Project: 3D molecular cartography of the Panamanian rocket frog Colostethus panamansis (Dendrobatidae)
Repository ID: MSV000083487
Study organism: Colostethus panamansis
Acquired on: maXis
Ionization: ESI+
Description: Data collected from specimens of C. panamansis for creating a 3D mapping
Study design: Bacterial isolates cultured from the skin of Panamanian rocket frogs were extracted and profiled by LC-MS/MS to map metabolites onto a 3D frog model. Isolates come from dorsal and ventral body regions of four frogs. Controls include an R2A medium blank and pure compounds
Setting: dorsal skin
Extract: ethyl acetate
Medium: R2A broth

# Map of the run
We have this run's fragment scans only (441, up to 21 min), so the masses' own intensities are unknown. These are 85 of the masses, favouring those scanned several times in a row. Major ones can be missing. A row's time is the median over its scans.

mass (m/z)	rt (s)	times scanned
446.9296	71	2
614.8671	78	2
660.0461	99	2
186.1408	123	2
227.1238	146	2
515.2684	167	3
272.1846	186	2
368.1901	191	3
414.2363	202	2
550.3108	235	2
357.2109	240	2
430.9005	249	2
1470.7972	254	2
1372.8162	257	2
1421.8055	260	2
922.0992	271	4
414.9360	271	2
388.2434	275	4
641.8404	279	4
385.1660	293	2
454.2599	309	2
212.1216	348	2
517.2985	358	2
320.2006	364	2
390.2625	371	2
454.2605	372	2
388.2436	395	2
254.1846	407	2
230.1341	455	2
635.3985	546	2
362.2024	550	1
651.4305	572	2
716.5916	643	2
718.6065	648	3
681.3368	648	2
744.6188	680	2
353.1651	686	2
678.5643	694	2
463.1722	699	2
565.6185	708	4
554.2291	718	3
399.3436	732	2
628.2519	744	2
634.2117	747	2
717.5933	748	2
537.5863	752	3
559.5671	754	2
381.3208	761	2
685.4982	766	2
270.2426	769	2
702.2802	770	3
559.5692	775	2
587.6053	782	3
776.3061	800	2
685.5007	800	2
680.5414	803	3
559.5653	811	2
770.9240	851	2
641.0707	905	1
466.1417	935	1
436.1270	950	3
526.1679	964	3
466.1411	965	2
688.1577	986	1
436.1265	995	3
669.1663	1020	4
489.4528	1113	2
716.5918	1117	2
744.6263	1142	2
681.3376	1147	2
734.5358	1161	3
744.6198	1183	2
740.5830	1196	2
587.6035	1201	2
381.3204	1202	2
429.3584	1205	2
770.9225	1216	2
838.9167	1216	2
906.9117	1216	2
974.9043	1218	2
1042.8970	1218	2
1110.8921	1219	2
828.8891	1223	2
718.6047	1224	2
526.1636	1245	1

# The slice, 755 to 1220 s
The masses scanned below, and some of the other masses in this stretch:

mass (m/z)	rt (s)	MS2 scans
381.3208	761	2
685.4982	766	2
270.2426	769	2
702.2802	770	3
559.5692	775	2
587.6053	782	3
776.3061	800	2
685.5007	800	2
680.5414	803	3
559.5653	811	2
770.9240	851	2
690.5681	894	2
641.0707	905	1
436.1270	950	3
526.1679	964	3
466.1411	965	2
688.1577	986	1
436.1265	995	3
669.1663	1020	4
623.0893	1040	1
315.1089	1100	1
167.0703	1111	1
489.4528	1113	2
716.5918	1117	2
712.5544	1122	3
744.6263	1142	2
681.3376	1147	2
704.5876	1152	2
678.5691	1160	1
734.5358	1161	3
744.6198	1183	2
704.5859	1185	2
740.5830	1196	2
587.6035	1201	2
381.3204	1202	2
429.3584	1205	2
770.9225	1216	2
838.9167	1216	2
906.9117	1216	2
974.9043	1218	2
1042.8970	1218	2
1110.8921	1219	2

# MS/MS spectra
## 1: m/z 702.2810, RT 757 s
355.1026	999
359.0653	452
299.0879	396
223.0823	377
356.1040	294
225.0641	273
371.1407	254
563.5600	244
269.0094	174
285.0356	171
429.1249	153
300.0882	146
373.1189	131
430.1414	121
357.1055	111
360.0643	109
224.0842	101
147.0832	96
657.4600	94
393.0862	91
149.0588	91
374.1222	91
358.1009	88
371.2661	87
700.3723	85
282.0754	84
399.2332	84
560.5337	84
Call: Ranked ion formulas (unconfirmed): C32H48NO14S+, score 0.14.

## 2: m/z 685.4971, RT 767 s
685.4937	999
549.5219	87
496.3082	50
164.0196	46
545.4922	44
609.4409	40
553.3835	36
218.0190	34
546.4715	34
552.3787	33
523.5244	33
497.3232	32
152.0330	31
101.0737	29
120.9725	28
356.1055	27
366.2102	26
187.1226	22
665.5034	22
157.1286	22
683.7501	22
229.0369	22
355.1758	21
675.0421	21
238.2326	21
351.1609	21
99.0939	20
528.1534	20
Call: Ranked ion formulas (unconfirmed): C35H70N2NaO9+, score 0.09.

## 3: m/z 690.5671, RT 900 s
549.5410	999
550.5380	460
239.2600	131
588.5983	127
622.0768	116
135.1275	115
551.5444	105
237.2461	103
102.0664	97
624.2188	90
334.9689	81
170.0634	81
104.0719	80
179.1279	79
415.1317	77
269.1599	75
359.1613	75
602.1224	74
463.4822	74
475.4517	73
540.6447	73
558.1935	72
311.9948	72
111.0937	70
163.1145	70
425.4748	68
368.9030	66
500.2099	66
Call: Best ion formula, uncertain: C42H76NO6+. Confidence 0.59.
Peak assignments:
104.0719 = C4H10NO2+
179.1279 = C8H19O4+
425.4748 = C29H61O+
463.4822 = C32H63O+
475.4517 = C32H59O2+
549.5410 = C40H69+
550.5380 = C39H68N+

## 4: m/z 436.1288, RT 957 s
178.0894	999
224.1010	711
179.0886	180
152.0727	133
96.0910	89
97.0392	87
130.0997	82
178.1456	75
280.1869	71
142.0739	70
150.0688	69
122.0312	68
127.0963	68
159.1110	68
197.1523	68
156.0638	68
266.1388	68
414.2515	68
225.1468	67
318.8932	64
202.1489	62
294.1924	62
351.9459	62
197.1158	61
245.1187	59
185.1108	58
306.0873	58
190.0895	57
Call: No confident match or formula.

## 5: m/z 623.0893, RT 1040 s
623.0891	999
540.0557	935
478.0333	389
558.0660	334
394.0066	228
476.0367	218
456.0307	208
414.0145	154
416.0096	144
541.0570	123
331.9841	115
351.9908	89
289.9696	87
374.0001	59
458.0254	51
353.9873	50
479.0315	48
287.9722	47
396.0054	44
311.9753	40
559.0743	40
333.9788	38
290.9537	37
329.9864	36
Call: Ranked ion formulas (unconfirmed): C18H29N2O18P2+, score 0.09.

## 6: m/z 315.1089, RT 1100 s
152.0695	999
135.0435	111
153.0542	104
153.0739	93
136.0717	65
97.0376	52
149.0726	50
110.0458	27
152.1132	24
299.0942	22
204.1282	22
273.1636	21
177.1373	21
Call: Losses from the precursor: C6H10O5 to 153.0542, C6H12O6 to 135.0435.

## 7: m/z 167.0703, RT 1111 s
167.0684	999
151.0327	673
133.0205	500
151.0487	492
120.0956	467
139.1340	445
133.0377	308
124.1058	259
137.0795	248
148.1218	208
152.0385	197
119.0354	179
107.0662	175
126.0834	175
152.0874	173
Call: Best ion formula, uncertain: C9H11O3+. This scan alone may not settle the call. Some main peaks are unassigned, so the spectrum may be mixed.

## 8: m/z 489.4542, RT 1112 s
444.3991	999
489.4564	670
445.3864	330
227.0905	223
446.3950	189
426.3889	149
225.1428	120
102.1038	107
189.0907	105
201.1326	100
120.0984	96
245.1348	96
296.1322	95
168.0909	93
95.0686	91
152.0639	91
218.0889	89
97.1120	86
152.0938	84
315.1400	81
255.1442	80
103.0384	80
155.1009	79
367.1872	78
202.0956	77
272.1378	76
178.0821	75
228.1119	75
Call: Losses from the precursor: C2H7N to 444.3991. Fragments with one fitting formula: 103.0384 C4H7O3+, 102.1038 C4H12N3+.

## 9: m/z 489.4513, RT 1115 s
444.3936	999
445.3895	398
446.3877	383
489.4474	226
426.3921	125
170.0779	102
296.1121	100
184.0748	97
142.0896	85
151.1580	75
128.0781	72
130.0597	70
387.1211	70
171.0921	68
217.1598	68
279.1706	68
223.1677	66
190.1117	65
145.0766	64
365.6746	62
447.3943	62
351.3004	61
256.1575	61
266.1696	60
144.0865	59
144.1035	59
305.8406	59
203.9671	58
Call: Losses from the precursor: C2H7N to 444.3936. Fragments with one fitting formula: 144.1035 C7H14NO2+.

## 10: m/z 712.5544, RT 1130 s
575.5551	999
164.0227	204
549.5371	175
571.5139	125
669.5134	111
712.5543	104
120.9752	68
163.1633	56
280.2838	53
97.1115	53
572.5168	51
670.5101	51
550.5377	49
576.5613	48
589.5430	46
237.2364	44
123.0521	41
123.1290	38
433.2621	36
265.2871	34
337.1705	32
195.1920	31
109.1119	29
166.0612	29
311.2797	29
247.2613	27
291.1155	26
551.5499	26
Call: Ranked ion formulas (unconfirmed): C44H74NO6+, score 0.18.

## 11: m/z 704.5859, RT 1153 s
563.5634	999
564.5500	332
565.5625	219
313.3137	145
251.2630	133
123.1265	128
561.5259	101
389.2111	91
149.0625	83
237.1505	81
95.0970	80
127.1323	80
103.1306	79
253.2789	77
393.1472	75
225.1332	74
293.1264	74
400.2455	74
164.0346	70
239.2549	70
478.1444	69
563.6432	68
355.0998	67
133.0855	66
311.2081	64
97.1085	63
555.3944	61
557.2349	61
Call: Losses from the precursor: C2H8NO4P to 563.5634. Ranked ion formulas (unconfirmed): C43H78NO6+, score 0.15.

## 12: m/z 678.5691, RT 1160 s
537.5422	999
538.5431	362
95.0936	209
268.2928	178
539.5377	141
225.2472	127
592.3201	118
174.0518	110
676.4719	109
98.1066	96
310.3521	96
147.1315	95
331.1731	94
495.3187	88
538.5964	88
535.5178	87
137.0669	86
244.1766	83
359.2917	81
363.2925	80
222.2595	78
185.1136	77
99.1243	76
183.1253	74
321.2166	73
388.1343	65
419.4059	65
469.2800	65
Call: Ranked ion formulas (unconfirmed): C41H76NO6+, score 0.12.

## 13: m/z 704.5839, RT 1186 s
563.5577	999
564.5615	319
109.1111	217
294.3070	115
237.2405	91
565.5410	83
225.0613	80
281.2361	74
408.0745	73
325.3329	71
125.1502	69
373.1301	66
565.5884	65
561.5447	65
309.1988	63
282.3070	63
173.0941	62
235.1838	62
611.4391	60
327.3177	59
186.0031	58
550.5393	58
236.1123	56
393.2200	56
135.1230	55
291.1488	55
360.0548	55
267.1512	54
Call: Best ion formula, uncertain: C43H78NO6+. Confidence 0.57.
Peak assignments:
173.0941 = C12H13O+
186.0031 = C6H4NO6+
236.1123 = C9H18NO6+
550.5393 = C39H68N+
561.5447 = C41H69+
563.5577 = C41H71+

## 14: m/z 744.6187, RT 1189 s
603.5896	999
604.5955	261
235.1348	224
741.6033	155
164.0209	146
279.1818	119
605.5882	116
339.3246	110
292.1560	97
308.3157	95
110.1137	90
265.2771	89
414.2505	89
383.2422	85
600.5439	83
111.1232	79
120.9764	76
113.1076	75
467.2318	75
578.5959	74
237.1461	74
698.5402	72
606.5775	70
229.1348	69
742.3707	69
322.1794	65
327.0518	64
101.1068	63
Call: Fragments with one fitting formula: 113.1076 C6H13N2+, 101.1068 C5H13N2+.

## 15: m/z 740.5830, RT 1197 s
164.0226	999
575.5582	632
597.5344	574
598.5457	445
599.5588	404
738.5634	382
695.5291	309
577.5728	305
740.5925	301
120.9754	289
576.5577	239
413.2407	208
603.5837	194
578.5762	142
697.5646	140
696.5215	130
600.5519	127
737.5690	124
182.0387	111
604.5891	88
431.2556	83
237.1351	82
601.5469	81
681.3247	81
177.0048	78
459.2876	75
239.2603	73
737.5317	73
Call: Losses from the precursor: C2H7N to 695.5291, C2H8NO4P to 599.5588.

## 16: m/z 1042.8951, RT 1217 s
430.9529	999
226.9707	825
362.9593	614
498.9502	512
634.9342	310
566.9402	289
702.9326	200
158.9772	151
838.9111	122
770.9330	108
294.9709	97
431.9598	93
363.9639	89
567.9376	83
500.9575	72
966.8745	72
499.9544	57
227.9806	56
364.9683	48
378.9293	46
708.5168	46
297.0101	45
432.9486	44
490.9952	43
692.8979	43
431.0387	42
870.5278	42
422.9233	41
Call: Best ion formula, uncertain: C63H121NNaO8+. Another ion of the same compound would help confirm this. Some main peaks are unassigned, so the spectrum may be mixed.

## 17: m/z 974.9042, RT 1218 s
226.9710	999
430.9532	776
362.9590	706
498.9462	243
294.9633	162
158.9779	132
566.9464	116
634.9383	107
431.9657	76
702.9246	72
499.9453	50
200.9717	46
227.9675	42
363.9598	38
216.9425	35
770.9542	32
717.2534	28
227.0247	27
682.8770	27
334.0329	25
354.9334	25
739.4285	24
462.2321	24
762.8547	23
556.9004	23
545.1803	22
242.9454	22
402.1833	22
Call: Best ion formula, uncertain: C62H120NO6+. This scan alone may not settle the call. Some main peaks are unassigned, so the spectrum may be mixed.

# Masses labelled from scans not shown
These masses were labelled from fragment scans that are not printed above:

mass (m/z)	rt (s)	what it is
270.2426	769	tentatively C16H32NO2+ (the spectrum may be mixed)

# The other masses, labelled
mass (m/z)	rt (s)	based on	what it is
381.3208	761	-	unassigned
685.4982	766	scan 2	unassigned
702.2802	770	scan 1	unassigned
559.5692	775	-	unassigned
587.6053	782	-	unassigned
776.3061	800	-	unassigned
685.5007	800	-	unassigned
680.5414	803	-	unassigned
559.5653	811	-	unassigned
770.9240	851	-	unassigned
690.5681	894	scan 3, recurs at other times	tentatively C42H76NO6+ (perhaps background, or a peak's tail)
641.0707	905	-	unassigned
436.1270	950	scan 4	unassigned
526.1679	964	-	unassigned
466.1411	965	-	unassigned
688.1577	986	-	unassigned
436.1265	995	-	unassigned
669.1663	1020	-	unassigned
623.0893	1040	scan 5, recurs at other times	unassigned (perhaps background, or a peak's tail)
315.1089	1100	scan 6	unassigned
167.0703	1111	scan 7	tentatively C9H11O3+ (the spectrum may be mixed)
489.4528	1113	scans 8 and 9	unassigned
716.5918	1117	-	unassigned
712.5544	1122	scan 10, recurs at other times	unassigned (perhaps background, or a peak's tail)
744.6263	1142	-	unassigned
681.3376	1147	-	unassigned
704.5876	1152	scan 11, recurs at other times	unassigned (perhaps background, or a peak's tail)
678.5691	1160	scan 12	unassigned
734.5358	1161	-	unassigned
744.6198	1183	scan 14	unassigned
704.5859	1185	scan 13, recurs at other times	tentatively C43H78NO6+ (perhaps background, or a peak's tail)
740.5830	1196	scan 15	unassigned
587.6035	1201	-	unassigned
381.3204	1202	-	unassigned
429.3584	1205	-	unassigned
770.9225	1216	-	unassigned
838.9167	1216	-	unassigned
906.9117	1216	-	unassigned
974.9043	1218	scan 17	tentatively C62H120NO6+ (the spectrum may be mixed)
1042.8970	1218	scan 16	tentatively C63H121NNaO8+ (the spectrum may be mixed)
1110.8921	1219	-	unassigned